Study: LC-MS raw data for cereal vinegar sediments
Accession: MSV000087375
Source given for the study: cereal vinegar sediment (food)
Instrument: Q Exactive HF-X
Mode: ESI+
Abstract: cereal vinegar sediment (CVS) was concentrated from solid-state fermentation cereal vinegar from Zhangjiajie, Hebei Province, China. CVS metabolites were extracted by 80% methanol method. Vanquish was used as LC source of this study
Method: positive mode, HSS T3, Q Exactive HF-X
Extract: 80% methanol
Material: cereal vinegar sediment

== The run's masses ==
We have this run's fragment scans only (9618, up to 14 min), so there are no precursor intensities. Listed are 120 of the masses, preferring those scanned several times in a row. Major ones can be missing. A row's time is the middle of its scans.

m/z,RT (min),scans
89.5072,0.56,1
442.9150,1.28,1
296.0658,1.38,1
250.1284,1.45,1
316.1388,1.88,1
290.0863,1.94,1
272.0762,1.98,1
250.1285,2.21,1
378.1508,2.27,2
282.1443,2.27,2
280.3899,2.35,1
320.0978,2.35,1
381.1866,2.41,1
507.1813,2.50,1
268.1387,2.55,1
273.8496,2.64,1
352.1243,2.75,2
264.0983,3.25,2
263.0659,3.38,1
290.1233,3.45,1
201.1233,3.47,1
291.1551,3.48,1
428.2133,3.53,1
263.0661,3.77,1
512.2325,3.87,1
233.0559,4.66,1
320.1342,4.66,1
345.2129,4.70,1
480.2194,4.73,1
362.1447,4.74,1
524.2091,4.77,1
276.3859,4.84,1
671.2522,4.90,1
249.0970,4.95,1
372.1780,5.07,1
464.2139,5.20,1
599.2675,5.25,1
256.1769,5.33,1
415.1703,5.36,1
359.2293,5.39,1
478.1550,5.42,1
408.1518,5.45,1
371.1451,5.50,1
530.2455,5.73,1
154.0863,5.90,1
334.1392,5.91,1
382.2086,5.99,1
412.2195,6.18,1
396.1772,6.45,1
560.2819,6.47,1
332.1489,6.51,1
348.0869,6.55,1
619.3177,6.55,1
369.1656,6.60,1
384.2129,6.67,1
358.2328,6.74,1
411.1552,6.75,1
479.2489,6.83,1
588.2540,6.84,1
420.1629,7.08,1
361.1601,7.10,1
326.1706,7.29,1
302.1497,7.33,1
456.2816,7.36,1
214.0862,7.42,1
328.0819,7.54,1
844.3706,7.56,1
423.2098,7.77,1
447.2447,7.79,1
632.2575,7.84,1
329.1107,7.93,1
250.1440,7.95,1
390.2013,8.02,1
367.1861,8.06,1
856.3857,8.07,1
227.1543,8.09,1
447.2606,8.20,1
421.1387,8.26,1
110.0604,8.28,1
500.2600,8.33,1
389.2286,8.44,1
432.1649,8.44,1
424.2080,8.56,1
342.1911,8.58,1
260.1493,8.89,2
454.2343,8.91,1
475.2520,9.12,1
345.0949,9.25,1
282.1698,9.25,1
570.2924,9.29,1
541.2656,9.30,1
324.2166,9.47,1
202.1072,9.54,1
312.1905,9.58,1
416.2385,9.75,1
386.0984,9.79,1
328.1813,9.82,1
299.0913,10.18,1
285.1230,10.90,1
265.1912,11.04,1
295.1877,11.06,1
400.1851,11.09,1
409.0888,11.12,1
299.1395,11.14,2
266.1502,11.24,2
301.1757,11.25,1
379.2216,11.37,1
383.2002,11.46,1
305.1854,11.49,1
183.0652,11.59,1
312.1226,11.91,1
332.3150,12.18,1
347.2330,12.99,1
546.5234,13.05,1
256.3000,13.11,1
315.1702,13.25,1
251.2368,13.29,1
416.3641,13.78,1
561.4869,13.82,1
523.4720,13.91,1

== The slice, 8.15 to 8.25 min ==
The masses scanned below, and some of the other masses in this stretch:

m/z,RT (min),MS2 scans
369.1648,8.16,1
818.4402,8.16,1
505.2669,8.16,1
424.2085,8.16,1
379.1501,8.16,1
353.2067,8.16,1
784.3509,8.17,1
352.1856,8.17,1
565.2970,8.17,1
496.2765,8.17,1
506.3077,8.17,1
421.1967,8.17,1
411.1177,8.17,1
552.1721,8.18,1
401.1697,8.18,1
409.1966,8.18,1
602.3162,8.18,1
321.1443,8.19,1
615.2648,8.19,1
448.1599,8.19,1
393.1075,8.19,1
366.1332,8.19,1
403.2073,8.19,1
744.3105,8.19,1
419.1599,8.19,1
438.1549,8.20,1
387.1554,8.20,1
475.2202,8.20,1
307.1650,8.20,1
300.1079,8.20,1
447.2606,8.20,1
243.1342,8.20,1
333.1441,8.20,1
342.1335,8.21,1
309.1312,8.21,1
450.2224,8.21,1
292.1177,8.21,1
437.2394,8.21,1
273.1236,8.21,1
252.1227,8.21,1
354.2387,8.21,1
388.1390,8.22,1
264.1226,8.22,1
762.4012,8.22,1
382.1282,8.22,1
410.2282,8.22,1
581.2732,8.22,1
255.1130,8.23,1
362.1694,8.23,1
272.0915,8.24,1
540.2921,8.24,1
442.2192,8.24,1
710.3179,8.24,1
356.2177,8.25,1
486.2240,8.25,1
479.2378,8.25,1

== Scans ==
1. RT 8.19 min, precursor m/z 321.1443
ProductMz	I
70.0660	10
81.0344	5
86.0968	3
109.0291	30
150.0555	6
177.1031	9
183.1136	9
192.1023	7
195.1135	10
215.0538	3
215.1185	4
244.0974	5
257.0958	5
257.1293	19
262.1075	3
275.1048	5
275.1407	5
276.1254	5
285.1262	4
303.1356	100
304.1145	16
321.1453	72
Composition C16H21N2O5+; not identified further.
Peak assignments: 321.1453: C16H21N2O5+ (precursor) | 303.1356: C16H19N2O4+ | 276.1254: C15H18NO4+ | 275.1407: C15H19N2O3+ | 275.1048: C14H15N2O4+ | 257.1293: C15H17N2O2+ | 244.0974: C14H14NO3+ | 215.1185: C13H15N2O+ | 195.1135: C10H15N2O2+ | 192.1023: C11H14NO2+ | 183.1136: C9H15N2O2+ | 177.1031: C10H13N2O+ | 150.0555: C8H8NO2+ | 109.0291: C6H5O2+ | 81.0344: C5H5O+ | 70.0660: C4H8N+

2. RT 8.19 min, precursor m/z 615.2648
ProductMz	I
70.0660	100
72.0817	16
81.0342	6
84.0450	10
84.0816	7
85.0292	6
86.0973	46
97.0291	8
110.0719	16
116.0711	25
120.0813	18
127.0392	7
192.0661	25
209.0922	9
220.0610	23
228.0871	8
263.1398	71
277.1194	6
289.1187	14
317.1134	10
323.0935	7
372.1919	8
Fragments with one fitting formula: 120.0813 C8H10N+, 116.0711 C5H10NO2+, 110.0719 C5H8N3+, 97.0291 C5H5O2+, 86.0973 C5H12N+, 85.0292 C4H5O2+, 84.0816 C5H10N+, 84.0450 C4H6NO+, 81.0342 C5H5O+, 72.0817 C4H10N+, 70.0660 C4H8N+.

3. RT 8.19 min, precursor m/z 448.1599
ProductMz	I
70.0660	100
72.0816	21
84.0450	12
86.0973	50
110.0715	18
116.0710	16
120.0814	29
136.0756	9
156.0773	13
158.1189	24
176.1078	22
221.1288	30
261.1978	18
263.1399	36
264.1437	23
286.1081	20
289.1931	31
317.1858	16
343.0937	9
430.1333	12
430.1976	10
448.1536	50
Losses from the precursor: C6H10O5 to 286.1081. Fragments with one fitting formula: 158.1189 C8H16NO2+, 156.0773 C6H10N3O2+, 120.0814 C8H10N+, 116.0710 C5H10NO2+, 110.0715 C5H8N3+, 86.0973 C5H12N+, 84.0450 C4H6NO+, 72.0816 C4H10N+, 70.0660 C4H8N+.

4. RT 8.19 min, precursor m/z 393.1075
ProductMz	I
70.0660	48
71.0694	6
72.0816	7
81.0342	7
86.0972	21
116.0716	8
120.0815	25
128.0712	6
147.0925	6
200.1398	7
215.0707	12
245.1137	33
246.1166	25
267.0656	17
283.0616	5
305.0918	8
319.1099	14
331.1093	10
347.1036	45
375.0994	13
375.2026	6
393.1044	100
Losses from the precursor: H2O to 375.0994, CH2O2 to 347.1036, C2H2O3 to 319.1099. Fragments with one fitting formula: 147.0925 C9H11N2+, 128.0712 C6H10NO2+, 120.0815 C8H10N+, 116.0716 C5H10NO2+, 86.0972 C5H12N+, 81.0342 C5H5O+, 72.0816 C4H10N+, 70.0660 C4H8N+. Tentative formulas, best first: C13H21N4O8S+ 0.19.

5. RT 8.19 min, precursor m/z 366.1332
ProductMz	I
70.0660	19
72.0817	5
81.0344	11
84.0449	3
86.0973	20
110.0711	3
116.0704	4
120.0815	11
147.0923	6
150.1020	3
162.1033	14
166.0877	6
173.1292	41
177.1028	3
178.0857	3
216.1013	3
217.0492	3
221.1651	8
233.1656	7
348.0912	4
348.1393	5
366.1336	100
Fragments with one fitting formula: 173.1292 C8H17N2O2+, 166.0877 C9H12NO2+, 162.1033 C9H12N3+, 147.0923 C9H11N2+, 120.0815 C8H10N+, 86.0973 C5H12N+, 84.0449 C4H6NO+, 81.0344 C5H5O+, 72.0817 C4H10N+, 70.0660 C4H8N+.

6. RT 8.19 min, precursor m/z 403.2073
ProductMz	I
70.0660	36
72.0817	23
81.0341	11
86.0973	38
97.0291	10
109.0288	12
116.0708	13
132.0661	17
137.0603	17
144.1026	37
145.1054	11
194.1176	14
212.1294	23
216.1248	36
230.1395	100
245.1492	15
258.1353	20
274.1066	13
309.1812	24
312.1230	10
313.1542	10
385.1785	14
Fragments with one fitting formula: 144.1026 C7H14NO2+, 132.0661 C5H10NO3+, 116.0708 C5H10NO2+, 109.0288 C6H5O2+, 97.0291 C5H5O2+, 86.0973 C5H12N+, 81.0341 C5H5O+, 72.0817 C4H10N+, 70.0660 C4H8N+. Tentative formulas, best first: C18H31N2O8+ 0.45.

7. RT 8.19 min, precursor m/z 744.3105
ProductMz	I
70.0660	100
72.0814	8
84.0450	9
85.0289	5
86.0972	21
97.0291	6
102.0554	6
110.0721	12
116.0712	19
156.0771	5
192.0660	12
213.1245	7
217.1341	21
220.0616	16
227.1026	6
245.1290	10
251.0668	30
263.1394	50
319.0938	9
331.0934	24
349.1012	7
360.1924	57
Fragments with one fitting formula: 156.0771 C6H10N3O2+, 116.0712 C5H10NO2+, 110.0721 C5H8N3+, 102.0554 C4H8NO2+, 97.0291 C5H5O2+, 86.0972 C5H12N+, 85.0289 C4H5O2+, 84.0450 C4H6NO+, 72.0814 C4H10N+, 70.0660 C4H8N+. Tentative formulas, best first: C38H47N3NaO11+ 0.39.

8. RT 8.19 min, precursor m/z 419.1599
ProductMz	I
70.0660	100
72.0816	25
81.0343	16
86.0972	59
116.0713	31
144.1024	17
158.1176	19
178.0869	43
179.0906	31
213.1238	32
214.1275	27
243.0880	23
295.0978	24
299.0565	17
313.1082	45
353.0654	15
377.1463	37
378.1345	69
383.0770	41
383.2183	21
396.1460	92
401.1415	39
Fragments with one fitting formula: 144.1024 C7H14NO2+, 116.0713 C5H10NO2+, 86.0972 C5H12N+, 81.0343 C5H5O+, 72.0816 C4H10N+, 70.0660 C4H8N+.

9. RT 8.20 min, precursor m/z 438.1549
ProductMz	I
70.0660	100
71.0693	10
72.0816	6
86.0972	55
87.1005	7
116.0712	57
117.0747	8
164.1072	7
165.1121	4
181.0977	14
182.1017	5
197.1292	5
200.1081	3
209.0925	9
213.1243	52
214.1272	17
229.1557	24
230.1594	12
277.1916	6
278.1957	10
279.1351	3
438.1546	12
Fragments with one fitting formula: 116.0712 C5H10NO2+, 86.0972 C5H12N+, 72.0816 C4H10N+, 70.0660 C4H8N+.

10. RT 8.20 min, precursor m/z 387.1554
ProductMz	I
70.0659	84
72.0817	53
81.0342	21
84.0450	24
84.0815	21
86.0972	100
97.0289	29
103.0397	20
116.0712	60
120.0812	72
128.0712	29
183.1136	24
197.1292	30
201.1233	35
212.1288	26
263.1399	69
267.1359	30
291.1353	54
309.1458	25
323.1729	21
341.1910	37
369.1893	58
Ion formula probably C20H23N2O6+. This ion alone may not settle the call.
Peak assignments: 291.1353: C15H19N2O4+ | 267.1359: C13H19N2O4+ | 263.1399: C14H19N2O3+ | 212.1288: C11H18NO3+ | 201.1233: C9H17N2O3+ | 197.1292: C10H17N2O2+ | 183.1136: C9H15N2O2+ | 128.0712: C6H10NO2+ | 120.0812: C8H10N+ | 116.0712: C5H10NO2+ | 103.0397: C4H7O3+ | 97.0289: C5H5O2+ | 86.0972: C5H12N+ | 84.0815: C5H10N+ | 84.0450: C4H6NO+ | 81.0342: C5H5O+ | 72.0817: C4H10N+ | 70.0659: C4H8N+

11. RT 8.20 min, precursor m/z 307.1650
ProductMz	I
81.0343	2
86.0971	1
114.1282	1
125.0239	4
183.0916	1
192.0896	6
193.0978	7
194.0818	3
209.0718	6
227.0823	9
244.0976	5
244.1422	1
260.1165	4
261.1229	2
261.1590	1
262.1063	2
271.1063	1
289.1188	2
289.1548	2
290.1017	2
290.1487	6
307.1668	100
Ion formula probably C16H23N2O4+.
Peak assignments: 307.1668: C16H23N2O4+ (precursor) | 260.1165: C14H16N2O3+• | 244.0976: C14H14NO3+ | 227.0823: C13H11N2O2+ | 209.0718: C13H9N2O+ | 194.0818: C10H12NO3+ | 193.0978: C10H13N2O2+ | 192.0896: C10H12N2O2+• | 125.0239: C6H5O3+ | 114.1282: C7H16N+ | 86.0971: C5H12N+ | 81.0343: C5H5O+

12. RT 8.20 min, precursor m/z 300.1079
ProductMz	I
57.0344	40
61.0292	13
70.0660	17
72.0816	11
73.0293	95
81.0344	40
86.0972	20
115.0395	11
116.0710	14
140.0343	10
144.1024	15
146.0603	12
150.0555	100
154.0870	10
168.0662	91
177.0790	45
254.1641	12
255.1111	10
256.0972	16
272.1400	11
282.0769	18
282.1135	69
C13H18NO7+; most likely C13H17NO7 as [M+H]+. No structure assigned.
Peak assignments: 255.1111: C12H17NO5+• | 177.0790: C10H11NO2+• | 168.0662: C8H10NO3+ | 154.0870: C8H12NO2+ | 150.0555: C8H8NO2+ | 146.0603: C9H8NO+ | 144.1024: C7H14NO2+ | 140.0343: C6H6NO3+ | 116.0710: C5H10NO2+ | 115.0395: C5H7O3+ | 86.0972: C5H12N+ | 81.0344: C5H5O+ | 73.0293: C3H5O2+ | 72.0816: C4H10N+ | 70.0660: C4H8N+ | 61.0292: C2H5O2+ | 57.0344: C3H5O+

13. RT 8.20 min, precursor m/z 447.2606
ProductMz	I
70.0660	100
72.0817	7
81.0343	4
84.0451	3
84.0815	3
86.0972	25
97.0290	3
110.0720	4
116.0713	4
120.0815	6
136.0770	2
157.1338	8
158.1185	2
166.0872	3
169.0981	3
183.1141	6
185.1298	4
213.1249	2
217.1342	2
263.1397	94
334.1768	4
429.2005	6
C23H35N4O5+; most likely C23H34N4O5 as [M+H]+. No structure assigned. Class: Polypeptides.
Peak assignments: 334.1768: C17H24N3O4+ | 263.1397: C14H19N2O3+ | 183.1141: C9H15N2O2+ | 157.1338: C8H17N2O+ | 120.0815: C8H10N+ | 110.0720: C5H8N3+ | 86.0972: C5H12N+ | 72.0817: C4H10N+ | 70.0660: C4H8N+

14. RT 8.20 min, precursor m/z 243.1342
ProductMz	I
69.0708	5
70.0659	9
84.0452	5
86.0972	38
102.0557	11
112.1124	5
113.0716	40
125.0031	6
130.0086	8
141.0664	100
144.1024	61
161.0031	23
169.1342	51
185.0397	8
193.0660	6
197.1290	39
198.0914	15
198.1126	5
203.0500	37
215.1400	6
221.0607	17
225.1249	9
C11H19N2O4+; most likely C11H18N2O4 as [M+H]+. No structure assigned.
Peak assignments: 225.1249: C11H17N2O3+ | 215.1400: C10H19N2O3+ | 198.1126: C10H16NO3+ | 197.1290: C10H17N2O2+ | 169.1342: C9H17N2O+ | 144.1024: C7H14NO2+ | 141.0664: C6H9N2O2+ | 113.0716: C5H9N2O+ | 112.1124: C7H14N+ | 102.0557: C4H8NO2+ | 86.0972: C5H12N+ | 84.0452: C4H6NO+ | 70.0659: C4H8N+ | 69.0708: C5H9+

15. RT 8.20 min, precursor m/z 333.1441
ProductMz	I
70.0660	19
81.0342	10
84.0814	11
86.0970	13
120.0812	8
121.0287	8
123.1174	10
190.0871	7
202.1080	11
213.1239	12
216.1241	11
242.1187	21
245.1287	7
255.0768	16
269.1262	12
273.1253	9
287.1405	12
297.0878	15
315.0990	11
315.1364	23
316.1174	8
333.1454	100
Ion formula probably C17H21N2O5+.
Peak assignments: 333.1454: C17H21N2O5+ (precursor) | 315.1364: C17H19N2O4+ | 287.1405: C16H19N2O3+ | 273.1253: C15H17N2O3+ | 269.1262: C13H19NO5+• | 255.0768: C14H11N2O3+ | 245.1287: C14H17N2O2+ | 242.1187: C15H16NO2+ | 213.1239: C10H17N2O3+ | 202.1080: C9H16NO4+ | 190.0871: C11H12NO2+ | 123.1174: C9H15+ | 121.0287: C7H5O2+ | 120.0812: C8H10N+ | 86.0970: C5H12N+ | 84.0814: C5H10N+ | 81.0342: C5H5O+ | 70.0660: C4H8N+

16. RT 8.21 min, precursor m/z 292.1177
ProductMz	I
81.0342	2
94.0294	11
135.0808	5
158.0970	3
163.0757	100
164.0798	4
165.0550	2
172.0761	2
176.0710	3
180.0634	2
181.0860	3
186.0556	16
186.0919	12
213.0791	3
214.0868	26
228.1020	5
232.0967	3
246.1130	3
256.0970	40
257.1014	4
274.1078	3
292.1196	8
Composition C15H18NO5+; not identified further.
Peak assignments: 292.1196: C15H18NO5+ (precursor) | 214.0868: C13H12NO2+ | 186.0919: C12H12NO+ | 186.0556: C11H8NO2+ | 163.0757: C10H11O2+ | 135.0808: C9H11O+ | 94.0294: C5H4NO+

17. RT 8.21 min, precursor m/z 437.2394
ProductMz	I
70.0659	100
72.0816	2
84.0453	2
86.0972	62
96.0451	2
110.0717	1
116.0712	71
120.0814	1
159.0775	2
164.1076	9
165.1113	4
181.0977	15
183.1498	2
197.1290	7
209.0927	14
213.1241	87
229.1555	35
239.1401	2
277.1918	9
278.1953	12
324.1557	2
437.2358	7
C21H33N4O6+; most likely C21H32N4O6 as [M+H]+. No structure assigned. Class: Polypeptides.
Peak assignments: 277.1918: C16H25N2O2+ | 229.1555: C11H21N2O3+ | 213.1241: C10H17N2O3+ | 209.0927: C10H13N2O3+ | 197.1290: C10H17N2O2+ | 181.0977: C9H13N2O2+ | 164.1076: C10H14NO+ | 116.0712: C5H10NO2+ | 86.0972: C5H12N+ | 70.0659: C4H8N+

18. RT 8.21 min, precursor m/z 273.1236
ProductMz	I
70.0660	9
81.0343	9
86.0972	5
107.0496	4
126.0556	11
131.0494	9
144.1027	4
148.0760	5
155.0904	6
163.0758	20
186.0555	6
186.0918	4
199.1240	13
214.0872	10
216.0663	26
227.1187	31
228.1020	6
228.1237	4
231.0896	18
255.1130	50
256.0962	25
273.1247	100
C15H17N2O3+; most likely C15H16N2O3 as [M+H]+. No structure assigned.
Peak assignments: 273.1247: C15H17N2O3+ (precursor) | 231.0896: C13H13NO3+• | 227.1187: C14H15N2O+ | 216.0663: C12H10NO3+ | 214.0872: C13H12NO2+ | 199.1240: C13H15N2+ | 186.0918: C12H12NO+ | 186.0555: C11H8NO2+ | 163.0758: C10H11O2+ | 148.0760: C9H10NO+ | 131.0494: C9H7O+ | 126.0556: C6H8NO2+ | 107.0496: C7H7O+ | 86.0972: C5H12N+ | 81.0343: C5H5O+ | 70.0660: C4H8N+

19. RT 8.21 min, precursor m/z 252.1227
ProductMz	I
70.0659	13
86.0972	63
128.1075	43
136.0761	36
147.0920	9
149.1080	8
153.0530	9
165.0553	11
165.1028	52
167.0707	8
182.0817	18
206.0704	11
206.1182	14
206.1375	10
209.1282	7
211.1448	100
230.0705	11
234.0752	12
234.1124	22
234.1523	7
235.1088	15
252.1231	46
C13H18NO4+; most likely C13H17NO4 as [M+H]+. No structure assigned.

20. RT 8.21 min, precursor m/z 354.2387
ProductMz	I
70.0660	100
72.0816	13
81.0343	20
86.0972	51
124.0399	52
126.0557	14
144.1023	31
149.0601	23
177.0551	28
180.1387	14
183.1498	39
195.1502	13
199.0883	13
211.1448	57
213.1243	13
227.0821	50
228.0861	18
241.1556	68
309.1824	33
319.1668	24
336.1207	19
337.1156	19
C18H32N3O4+; most likely C18H31N3O4 as [M+H]+. No structure assigned.
Peak assignments: 309.1824: C16H25N2O4+ | 241.1556: C12H21N2O3+ | 213.1243: C10H17N2O3+ | 211.1448: C11H19N2O2+ | 195.1502: C11H19N2O+ | 183.1498: C10H19N2O+ | 180.1387: C11H18NO+ | 177.0551: C10H9O3+ | 149.0601: C9H9O2+ | 144.1023: C7H14NO2+ | 126.0557: C6H8NO2+ | 124.0399: C6H6NO2+ | 86.0972: C5H12N+ | 81.0343: C5H5O+ | 72.0816: C4H10N+ | 70.0660: C4H8N+

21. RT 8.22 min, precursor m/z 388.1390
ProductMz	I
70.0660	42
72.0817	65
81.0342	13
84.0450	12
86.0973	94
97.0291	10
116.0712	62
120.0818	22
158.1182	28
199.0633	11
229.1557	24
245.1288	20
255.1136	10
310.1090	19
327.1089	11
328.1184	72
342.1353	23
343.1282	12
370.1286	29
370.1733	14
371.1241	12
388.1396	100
Level 4: C20H21NO7 | [M+H]+.
Peak assignments: 388.1396: C20H22NO7+ (precursor) | 342.1353: C19H20NO5+ | 328.1184: C18H18NO5+ | 310.1090: C18H16NO4+ | 199.0633: C12H9NO2+• | 158.1182: C8H16NO2+ | 120.0818: C8H10N+ | 116.0712: C5H10NO2+ | 97.0291: C5H5O2+ | 86.0973: C5H12N+ | 84.0450: C4H6NO+ | 81.0342: C5H5O+ | 72.0817: C4H10N+ | 70.0660: C4H8N+

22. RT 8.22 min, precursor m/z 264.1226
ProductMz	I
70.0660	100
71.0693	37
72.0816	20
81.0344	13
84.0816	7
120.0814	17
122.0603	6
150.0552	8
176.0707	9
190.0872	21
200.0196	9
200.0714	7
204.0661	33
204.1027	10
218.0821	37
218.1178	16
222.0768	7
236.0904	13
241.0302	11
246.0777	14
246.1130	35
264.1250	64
Composition C14H18NO4+; not identified further.
Peak assignments: 264.1250: C14H18NO4+ (precursor) | 246.1130: C14H16NO3+ | 222.0768: C11H12NO4+ | 218.1178: C13H16NO2+ | 218.0821: C12H12NO3+ | 204.1027: C12H14NO2+ | 204.0661: C11H10NO3+ | 200.0714: C12H10NO2+ | 190.0872: C11H12NO2+ | 176.0707: C10H10NO2+ | 150.0552: C8H8NO2+ | 122.0603: C7H8NO+ | 120.0814: C8H10N+ | 84.0816: C5H10N+ | 81.0344: C5H5O+ | 72.0816: C4H10N+ | 70.0660: C4H8N+

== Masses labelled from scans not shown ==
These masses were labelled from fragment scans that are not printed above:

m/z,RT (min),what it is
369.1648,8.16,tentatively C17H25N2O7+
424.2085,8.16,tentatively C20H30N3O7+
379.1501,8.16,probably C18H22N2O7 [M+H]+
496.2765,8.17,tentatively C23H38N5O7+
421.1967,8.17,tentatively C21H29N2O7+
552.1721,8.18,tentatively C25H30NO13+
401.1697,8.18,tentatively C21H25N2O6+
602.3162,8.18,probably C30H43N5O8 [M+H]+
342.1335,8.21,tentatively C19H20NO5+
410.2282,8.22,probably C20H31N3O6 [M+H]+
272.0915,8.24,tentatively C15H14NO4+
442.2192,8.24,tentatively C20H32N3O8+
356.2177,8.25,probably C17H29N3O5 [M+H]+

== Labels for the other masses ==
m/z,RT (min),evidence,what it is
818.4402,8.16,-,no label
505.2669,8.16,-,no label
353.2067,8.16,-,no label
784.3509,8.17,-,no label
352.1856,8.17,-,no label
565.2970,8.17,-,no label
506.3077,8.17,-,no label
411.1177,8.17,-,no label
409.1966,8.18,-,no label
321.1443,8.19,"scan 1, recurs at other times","C16H21N2O5+ (perhaps background, or a peak's tail)"
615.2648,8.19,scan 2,no label
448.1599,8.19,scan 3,no label
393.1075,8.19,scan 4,no label
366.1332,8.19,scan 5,no label
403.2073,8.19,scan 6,no label
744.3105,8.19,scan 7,no label
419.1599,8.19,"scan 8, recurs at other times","no label (perhaps background, or a peak's tail)"
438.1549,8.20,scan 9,no label
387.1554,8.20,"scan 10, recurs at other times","tentatively C20H23N2O6+ (perhaps background, or a peak's tail)"
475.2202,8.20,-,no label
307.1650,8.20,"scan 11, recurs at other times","tentatively C16H23N2O4+ (perhaps background, or a peak's tail)"
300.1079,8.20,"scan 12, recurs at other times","probably C13H17NO7 [M+H]+ (perhaps background, or a peak's tail)"
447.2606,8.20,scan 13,probably C23H34N4O5 [M+H]+
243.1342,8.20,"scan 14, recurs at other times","probably C11H18N2O4 [M+H]+ (perhaps background, or a peak's tail)"
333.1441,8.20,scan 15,tentatively C17H21N2O5+
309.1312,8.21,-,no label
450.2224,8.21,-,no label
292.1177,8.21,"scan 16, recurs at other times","C15H18NO5+ (perhaps background, or a peak's tail)"
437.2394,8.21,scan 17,probably C21H32N4O6 [M+H]+
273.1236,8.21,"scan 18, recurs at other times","probably C15H16N2O3 [M+H]+ (perhaps background, or a peak's tail)"
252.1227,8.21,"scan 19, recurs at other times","probably C13H17NO4 [M+H]+ (perhaps background, or a peak's tail)"
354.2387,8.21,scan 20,probably C18H31N3O4 [M+H]+
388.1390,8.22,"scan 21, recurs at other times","probably C20H21NO7 [M+H]+ (perhaps background, or a peak's tail)"
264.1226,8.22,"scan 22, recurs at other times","C14H18NO4+ (perhaps background, or a peak's tail)"
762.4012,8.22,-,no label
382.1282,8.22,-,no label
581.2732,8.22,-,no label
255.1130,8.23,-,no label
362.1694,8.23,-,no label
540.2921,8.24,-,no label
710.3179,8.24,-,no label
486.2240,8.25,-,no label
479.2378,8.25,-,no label